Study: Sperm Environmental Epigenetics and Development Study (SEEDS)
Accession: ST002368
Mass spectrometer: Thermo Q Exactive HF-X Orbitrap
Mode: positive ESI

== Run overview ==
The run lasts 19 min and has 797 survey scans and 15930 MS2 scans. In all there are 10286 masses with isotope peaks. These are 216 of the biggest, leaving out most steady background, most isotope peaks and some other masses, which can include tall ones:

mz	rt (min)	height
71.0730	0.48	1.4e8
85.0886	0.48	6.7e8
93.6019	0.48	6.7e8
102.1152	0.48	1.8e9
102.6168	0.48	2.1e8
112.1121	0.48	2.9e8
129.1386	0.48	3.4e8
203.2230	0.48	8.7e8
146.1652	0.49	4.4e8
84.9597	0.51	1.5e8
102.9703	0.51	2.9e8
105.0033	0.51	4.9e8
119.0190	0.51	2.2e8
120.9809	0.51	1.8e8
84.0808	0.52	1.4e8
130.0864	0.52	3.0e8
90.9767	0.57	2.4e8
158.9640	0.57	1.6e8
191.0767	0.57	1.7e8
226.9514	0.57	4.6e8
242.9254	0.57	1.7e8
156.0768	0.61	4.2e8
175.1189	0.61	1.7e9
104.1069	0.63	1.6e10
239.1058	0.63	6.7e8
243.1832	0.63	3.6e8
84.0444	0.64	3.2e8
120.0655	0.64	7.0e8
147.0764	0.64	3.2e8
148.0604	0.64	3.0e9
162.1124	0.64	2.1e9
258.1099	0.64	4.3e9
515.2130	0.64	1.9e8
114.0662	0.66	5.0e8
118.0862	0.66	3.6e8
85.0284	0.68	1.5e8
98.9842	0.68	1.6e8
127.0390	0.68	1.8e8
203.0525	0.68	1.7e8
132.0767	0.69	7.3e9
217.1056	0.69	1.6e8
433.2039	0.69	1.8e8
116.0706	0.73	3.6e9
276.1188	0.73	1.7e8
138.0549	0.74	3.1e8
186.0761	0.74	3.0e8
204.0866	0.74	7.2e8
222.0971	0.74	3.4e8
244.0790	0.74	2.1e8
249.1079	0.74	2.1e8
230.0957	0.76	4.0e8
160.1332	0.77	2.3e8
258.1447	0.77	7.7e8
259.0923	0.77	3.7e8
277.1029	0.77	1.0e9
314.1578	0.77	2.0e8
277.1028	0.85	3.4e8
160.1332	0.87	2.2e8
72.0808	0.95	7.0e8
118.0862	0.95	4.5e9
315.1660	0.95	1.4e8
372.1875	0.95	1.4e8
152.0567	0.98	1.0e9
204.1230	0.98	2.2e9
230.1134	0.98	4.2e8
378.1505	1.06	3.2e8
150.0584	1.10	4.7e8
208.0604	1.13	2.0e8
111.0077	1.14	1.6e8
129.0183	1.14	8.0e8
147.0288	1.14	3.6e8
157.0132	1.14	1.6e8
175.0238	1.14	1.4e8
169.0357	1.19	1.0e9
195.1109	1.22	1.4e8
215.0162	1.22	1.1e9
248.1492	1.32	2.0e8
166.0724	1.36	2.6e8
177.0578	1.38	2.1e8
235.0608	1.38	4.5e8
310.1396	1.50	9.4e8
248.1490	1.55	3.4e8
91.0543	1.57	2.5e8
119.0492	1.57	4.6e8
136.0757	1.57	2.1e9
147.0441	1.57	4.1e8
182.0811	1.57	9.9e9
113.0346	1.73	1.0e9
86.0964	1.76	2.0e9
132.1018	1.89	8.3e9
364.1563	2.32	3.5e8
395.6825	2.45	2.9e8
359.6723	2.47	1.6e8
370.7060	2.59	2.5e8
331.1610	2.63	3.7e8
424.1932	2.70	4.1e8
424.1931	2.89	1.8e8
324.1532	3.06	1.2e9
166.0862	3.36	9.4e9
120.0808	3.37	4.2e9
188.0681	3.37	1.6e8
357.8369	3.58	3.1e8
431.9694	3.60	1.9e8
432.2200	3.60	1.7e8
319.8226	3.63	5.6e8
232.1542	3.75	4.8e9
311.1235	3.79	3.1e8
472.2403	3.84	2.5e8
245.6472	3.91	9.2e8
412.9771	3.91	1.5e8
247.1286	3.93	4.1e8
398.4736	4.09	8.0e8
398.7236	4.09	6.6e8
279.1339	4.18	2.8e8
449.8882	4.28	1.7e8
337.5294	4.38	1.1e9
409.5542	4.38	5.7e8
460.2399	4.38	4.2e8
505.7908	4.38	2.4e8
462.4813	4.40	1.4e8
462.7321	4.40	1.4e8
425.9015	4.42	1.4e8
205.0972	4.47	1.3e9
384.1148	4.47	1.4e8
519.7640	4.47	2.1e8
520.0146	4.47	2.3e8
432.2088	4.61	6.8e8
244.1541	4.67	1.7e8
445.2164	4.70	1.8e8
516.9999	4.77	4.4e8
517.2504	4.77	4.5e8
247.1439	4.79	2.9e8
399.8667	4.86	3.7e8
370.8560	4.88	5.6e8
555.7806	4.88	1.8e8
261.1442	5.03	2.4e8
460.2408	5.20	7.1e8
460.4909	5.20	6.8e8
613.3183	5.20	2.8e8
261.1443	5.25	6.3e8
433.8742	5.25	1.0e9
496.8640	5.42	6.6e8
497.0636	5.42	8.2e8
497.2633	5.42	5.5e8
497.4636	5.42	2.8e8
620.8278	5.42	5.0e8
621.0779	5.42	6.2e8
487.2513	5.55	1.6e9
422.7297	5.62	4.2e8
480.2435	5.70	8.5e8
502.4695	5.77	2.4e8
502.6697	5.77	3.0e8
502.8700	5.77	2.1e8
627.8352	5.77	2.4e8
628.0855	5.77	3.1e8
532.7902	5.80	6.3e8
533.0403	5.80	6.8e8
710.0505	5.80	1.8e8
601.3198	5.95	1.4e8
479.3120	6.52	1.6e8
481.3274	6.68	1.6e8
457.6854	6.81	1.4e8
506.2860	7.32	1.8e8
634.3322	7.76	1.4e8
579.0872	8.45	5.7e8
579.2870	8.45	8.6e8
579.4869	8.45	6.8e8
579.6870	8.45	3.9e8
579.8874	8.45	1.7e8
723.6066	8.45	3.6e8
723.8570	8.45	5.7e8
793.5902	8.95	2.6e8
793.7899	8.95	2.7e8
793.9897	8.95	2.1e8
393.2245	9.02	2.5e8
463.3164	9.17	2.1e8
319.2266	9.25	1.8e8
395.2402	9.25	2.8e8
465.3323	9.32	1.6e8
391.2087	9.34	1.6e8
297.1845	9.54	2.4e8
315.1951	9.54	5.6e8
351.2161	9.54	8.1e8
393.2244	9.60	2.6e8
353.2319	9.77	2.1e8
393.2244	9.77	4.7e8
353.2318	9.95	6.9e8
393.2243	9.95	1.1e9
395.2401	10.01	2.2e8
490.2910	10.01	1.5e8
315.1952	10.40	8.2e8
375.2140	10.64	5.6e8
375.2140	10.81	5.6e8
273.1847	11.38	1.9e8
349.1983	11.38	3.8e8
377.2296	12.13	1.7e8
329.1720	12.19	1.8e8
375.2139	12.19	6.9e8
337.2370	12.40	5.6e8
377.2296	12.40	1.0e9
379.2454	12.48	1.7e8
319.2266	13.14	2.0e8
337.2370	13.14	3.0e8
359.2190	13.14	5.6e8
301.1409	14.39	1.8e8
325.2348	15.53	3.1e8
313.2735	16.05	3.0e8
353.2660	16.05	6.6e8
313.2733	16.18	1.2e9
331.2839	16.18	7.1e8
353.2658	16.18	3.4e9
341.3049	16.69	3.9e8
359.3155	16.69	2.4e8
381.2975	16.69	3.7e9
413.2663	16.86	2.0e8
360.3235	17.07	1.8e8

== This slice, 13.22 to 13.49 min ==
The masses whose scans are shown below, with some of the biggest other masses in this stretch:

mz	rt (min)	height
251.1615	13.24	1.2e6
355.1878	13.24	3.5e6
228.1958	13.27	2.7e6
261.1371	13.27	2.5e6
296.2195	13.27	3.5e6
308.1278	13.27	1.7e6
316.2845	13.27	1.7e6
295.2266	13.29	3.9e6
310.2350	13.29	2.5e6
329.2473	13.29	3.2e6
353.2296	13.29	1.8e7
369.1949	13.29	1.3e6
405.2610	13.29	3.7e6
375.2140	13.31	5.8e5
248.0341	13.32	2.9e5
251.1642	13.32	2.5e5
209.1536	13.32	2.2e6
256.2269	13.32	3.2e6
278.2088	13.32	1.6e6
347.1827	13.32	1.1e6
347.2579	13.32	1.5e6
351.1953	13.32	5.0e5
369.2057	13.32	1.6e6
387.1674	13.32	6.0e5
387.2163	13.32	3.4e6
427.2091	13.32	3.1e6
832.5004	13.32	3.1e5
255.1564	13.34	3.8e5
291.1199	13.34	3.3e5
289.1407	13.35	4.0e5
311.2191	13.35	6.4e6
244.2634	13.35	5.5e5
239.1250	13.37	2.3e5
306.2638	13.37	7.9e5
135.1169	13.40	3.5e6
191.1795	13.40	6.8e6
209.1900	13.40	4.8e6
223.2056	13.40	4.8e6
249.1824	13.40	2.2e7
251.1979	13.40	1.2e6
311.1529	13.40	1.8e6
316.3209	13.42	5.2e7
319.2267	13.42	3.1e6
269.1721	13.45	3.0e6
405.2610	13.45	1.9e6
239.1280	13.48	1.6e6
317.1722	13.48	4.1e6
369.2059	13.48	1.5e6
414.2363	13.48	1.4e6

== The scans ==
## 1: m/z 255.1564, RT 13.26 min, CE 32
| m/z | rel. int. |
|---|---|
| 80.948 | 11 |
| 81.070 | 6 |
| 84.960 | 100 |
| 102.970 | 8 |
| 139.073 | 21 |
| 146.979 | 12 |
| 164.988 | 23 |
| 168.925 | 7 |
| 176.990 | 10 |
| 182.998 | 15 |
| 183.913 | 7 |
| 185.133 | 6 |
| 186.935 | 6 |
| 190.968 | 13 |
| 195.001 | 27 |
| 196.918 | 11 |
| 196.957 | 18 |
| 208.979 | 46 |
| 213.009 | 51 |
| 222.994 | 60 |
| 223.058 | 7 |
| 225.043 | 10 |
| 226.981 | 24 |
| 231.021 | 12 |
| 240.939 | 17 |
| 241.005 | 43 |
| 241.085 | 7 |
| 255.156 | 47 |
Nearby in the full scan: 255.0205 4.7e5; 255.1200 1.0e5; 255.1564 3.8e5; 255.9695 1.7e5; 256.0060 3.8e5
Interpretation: No confident match or formula. The spectrum may be mixed.

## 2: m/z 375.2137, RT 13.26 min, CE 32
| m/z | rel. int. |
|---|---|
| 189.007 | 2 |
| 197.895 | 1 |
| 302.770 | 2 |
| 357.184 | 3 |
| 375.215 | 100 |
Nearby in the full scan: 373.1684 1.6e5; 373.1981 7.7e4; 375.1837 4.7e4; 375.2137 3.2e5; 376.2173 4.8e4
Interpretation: Composition C20H32NaO5+; not identified further. A better scan would help confirm this.

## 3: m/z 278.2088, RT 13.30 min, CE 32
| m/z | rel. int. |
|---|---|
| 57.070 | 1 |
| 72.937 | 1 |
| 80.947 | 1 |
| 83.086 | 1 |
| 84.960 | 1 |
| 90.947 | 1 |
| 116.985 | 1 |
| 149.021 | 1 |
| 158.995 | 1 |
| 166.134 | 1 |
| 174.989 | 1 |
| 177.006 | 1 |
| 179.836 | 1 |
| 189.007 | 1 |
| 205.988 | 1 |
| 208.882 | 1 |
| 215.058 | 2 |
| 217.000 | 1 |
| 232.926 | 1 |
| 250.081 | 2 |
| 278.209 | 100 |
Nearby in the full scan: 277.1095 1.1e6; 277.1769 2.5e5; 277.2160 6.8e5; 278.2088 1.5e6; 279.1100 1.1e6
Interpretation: Composition C15H29NNaO2+; not identified further. Another ion of the same compound would help confirm this.

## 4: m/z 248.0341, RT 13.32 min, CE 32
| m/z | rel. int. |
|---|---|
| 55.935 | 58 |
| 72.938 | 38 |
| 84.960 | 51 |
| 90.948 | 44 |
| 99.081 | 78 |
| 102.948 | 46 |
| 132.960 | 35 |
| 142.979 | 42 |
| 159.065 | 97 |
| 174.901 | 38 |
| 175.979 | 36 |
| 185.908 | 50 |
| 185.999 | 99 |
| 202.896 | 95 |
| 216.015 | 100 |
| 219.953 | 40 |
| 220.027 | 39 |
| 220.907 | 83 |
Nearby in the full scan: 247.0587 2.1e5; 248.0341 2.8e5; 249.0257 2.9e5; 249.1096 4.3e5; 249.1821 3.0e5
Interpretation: Reads as inorganic or metal-containing ion.

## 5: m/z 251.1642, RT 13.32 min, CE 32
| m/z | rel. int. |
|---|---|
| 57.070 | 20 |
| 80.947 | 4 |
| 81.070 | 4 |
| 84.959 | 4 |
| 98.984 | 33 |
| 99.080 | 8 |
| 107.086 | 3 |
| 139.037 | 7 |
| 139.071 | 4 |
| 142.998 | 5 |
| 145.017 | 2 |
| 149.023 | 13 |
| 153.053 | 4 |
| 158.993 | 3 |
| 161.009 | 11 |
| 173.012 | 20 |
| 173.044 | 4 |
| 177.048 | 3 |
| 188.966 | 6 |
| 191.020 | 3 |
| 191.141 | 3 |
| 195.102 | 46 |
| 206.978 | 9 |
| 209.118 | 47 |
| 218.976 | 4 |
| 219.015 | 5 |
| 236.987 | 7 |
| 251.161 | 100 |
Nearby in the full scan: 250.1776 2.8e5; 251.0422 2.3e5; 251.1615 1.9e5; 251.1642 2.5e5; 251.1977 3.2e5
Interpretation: Mass differences fit C3H6 to 209.118, C4H8 to 195.102. Low-mass fragments fit 107.086 C8H11+, 81.070 C6H9+, 57.070 C4H9+. The spectrum may be mixed.

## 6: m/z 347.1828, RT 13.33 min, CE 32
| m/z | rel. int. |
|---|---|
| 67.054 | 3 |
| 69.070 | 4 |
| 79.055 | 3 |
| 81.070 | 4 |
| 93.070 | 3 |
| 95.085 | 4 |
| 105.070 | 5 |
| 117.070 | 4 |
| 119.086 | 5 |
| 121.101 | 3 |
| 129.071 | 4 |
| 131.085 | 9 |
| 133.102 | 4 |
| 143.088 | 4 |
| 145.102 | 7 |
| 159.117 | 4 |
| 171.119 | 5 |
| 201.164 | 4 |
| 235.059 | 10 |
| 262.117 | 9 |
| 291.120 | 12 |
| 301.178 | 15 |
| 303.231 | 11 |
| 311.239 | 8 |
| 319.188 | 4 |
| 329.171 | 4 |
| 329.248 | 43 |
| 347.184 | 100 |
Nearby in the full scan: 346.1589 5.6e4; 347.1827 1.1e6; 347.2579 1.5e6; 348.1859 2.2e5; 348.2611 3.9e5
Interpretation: Mass differences fit CH2O2 to 301.178. Low-mass fragments fit 159.117 C12H15+, 131.085 C10H11+, 121.101 C9H13+, 119.086 C9H11+, 117.070 C9H9+, 105.070 C8H9+, 95.085 C7H11+, 93.070 C7H9+, 81.070 C6H9+, 79.055 C6H7+, 69.070 C5H9+, 67.054 C5H7+. The spectrum may be mixed.

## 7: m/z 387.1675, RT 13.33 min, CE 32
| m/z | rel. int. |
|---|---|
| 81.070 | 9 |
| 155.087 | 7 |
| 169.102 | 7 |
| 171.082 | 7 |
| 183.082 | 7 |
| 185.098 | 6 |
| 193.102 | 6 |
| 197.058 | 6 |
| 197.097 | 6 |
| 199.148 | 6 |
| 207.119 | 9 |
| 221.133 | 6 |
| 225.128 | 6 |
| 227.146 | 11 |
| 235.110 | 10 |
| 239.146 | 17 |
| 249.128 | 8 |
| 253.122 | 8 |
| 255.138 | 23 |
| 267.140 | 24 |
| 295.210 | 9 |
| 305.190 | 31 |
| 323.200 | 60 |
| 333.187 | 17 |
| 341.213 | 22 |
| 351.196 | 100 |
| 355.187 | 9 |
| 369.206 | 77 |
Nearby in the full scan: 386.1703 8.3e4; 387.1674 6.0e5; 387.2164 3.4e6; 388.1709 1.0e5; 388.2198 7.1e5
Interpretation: Low-mass fragments fit 169.102 C13H13+, 81.070 C6H9+. The spectrum may be mixed.

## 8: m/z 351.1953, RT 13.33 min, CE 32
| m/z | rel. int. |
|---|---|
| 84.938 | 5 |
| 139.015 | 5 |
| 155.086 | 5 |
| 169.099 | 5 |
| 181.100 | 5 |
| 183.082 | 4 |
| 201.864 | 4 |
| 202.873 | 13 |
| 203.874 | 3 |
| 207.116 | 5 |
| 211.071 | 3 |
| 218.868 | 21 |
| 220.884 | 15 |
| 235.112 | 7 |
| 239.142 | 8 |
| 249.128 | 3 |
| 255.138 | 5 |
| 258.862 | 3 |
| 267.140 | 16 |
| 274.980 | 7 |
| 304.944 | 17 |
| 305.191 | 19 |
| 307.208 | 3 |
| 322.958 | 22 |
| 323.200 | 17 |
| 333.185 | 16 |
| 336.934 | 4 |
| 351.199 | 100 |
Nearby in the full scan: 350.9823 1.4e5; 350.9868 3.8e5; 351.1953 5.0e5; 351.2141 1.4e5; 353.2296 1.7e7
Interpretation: Mass differences fit H2O to 333.185, CO to 323.200, CH2O2 to 305.191. Low-mass fragments fit 155.086 C12H11+. The spectrum may be mixed.

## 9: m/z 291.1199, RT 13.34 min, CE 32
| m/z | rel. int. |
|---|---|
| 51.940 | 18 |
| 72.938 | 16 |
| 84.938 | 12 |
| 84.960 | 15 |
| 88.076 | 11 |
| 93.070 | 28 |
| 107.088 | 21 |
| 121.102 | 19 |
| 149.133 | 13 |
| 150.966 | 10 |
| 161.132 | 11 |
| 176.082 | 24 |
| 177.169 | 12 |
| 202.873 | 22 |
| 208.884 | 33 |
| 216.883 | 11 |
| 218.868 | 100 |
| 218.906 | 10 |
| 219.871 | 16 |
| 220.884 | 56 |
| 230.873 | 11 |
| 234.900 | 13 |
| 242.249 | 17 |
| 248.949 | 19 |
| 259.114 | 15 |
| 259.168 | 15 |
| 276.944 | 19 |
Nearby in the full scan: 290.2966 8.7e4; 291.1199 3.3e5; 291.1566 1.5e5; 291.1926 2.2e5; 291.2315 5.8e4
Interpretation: Best ion formula, uncertain: C14H20NaO5+. Another ion of the same compound would help confirm this. The spectrum may be mixed.

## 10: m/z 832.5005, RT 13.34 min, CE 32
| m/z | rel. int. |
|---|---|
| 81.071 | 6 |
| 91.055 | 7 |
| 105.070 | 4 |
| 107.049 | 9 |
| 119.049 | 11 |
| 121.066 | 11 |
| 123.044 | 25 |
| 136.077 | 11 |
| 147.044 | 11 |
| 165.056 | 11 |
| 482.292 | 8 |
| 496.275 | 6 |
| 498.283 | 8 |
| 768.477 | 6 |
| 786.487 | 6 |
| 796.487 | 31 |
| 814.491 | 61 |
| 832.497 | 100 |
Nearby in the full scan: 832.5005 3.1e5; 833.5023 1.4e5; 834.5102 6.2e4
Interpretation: Mass differences fit H2O to 814.491. Low-mass fragments fit 123.044 C7H7O2+, 107.049 C7H7O+, 105.070 C8H9+.

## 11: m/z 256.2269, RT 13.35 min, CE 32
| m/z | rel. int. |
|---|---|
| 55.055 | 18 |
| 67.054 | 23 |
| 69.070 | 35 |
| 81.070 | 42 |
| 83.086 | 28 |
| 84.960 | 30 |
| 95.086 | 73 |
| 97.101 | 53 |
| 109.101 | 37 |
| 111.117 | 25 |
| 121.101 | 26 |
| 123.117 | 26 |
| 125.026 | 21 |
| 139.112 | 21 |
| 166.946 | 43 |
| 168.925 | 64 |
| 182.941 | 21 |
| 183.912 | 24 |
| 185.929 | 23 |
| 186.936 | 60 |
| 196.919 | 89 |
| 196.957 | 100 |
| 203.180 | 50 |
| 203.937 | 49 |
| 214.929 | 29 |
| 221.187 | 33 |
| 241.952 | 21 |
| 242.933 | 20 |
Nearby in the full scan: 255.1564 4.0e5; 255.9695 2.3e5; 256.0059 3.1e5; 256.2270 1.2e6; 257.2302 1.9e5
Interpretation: Best ion formula, uncertain: C15H30NO2+. Much of the strong signal is not assigned to this ion.

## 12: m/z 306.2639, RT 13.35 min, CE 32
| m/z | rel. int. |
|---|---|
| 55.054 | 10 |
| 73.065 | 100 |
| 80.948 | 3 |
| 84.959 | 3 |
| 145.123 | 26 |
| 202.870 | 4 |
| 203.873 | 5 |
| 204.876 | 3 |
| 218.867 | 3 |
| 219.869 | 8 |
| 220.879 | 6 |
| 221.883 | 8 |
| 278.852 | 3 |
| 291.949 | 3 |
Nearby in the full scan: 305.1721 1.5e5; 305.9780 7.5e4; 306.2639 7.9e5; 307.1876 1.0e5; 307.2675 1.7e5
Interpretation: Best ion formula, uncertain: C16H36NO4+. Another ion of the same compound would help confirm this.
Peak formulas, by exact mass:
- m/z 145.123 C8H17O2+ (C8H19NO2 lost)
- m/z 73.065 C4H9O+
- m/z 55.054 C4H7+

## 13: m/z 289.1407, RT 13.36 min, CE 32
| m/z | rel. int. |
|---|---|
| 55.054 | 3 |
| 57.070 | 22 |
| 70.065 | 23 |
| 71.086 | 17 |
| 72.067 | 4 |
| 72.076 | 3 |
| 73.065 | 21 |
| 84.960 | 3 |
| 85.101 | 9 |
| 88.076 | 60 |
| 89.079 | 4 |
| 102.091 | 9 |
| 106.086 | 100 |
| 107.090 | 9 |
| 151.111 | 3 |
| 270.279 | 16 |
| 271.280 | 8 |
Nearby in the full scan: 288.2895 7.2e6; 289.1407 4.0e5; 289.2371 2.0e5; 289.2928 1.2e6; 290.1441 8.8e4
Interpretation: Low-mass fragments fit 106.086 C4H12NO2+, 102.091 C5H12NO+, 88.076 C4H10NO+, 85.101 C6H13+, 73.065 C4H9O+, 71.086 C5H11+, 70.065 C4H8N+, 57.070 C4H9+. Often a marker: 70.065 (proline immonium); isomers are possible. The spectrum may be mixed.

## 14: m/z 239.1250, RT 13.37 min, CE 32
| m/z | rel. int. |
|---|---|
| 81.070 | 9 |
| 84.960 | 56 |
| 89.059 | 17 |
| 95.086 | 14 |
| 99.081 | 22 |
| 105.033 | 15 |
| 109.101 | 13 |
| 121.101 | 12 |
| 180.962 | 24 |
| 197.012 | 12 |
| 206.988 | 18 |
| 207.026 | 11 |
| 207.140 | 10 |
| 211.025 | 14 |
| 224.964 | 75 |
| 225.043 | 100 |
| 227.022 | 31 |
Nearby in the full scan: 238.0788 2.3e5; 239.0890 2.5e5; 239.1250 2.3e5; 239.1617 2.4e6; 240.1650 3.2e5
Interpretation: Reads as metal adduct ion. The spectrum may be mixed.

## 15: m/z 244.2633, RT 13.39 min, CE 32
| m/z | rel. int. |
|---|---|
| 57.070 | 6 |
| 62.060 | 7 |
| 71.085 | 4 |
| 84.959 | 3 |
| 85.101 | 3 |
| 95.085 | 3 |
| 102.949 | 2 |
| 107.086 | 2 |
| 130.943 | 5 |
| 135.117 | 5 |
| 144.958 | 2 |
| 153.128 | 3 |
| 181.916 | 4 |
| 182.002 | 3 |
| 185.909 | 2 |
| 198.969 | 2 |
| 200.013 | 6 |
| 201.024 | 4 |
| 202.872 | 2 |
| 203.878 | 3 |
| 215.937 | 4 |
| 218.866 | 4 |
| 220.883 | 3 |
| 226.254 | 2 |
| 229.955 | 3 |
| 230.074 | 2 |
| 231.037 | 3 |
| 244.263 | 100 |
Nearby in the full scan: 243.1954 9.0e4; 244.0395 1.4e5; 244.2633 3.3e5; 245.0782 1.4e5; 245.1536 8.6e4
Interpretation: Likely formula C15H33NO ([M+H]+, ion C15H34NO+). The spectrum may be mixed.

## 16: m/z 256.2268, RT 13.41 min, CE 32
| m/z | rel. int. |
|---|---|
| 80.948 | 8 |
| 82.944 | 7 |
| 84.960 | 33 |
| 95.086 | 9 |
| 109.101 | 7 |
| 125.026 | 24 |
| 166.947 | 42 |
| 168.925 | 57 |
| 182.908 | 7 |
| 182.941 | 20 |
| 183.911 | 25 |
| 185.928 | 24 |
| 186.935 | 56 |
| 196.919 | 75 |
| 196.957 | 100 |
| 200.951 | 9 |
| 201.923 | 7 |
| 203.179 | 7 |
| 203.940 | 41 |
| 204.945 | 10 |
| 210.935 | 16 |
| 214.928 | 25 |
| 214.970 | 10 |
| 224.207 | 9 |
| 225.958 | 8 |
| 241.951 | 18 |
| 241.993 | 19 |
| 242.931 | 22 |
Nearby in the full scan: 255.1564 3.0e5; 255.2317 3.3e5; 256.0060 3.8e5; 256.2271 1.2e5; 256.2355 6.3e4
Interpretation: Composition C15H30NO2+; not identified further. A better scan would help confirm this. Much of the strong signal is not assigned to this ion. The spectrum may be mixed.

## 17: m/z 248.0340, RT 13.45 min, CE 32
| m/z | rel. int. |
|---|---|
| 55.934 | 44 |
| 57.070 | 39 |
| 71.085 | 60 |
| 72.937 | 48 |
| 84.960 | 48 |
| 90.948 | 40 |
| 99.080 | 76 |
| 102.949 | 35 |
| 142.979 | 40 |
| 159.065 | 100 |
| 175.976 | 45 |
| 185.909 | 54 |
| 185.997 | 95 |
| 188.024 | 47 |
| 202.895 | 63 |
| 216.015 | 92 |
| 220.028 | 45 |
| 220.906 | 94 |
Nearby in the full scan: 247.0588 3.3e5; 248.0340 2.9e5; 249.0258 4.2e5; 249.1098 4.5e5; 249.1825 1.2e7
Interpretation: Reads as inorganic or metal-containing ion.

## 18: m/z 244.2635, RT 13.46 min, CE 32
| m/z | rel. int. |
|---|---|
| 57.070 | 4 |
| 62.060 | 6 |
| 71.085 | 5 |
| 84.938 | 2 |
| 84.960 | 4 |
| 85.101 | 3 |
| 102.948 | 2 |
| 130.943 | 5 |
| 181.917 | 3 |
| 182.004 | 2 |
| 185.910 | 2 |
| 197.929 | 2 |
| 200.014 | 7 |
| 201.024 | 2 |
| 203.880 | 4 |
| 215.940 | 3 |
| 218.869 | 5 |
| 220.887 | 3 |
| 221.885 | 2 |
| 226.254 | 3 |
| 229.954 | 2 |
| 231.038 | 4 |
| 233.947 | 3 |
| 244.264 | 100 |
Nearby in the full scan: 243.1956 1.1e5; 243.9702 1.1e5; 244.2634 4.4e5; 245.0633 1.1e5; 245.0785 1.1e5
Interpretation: Likely formula C15H33NO ([M+H]+, ion C15H34NO+). The spectrum may be mixed.

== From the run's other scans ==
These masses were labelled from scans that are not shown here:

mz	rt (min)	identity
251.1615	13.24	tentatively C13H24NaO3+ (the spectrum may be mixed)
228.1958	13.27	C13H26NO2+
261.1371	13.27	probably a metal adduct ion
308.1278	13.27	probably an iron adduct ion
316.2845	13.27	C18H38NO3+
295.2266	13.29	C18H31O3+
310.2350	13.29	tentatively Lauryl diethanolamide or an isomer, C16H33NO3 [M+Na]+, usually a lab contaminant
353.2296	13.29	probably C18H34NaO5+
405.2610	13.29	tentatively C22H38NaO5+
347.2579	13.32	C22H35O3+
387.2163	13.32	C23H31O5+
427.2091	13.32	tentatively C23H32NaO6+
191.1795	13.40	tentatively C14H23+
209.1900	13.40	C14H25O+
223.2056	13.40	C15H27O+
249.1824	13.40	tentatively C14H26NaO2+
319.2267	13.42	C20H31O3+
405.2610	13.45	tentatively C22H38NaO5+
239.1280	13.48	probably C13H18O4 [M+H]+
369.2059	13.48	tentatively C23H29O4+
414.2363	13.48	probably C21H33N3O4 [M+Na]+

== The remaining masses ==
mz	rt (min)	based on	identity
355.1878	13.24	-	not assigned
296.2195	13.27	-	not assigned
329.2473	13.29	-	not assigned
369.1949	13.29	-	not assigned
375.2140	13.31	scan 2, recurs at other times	probably C20H32NaO5+ (perhaps background, or a peak's tail)
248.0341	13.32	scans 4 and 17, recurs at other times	probably an inorganic or metal-containing ion (perhaps background, or a peak's tail)
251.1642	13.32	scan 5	not assigned
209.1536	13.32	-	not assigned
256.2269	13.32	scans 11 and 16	tentatively C15H30NO2+ (the spectrum may be mixed)
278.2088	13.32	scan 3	probably C15H29NNaO2+
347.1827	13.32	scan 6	not assigned
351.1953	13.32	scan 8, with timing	probably [M+H-2H2O]+ of the molecule that gives 387.2163 (C23H30O5)
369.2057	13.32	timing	probably [M+H-H2O]+ of the molecule that gives 387.2163 (C23H30O5)
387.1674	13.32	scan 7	not assigned
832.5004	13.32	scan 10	not assigned
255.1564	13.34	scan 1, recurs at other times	not assigned (perhaps background, or a peak's tail)
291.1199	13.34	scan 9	tentatively C14H20NaO5+ (the spectrum may be mixed)
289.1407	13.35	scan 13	not assigned
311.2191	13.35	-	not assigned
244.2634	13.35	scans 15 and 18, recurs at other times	probably C15H33NO [M+H]+ (the spectrum may be mixed) (perhaps background, or a peak's tail)
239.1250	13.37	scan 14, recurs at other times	probably a metal adduct ion (perhaps background, or a peak's tail)
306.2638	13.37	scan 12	tentatively C16H36NO4+
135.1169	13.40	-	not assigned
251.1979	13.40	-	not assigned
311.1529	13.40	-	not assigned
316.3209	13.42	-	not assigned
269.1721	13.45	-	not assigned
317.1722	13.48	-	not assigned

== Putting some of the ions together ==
- At 13.32 min, 3 masses probably come from one molecule, C23H30O5: 387.2163 [M+H]+, 369.2057 [M+H-H2O]+ and 351.1953 [M+H-2H2O]+.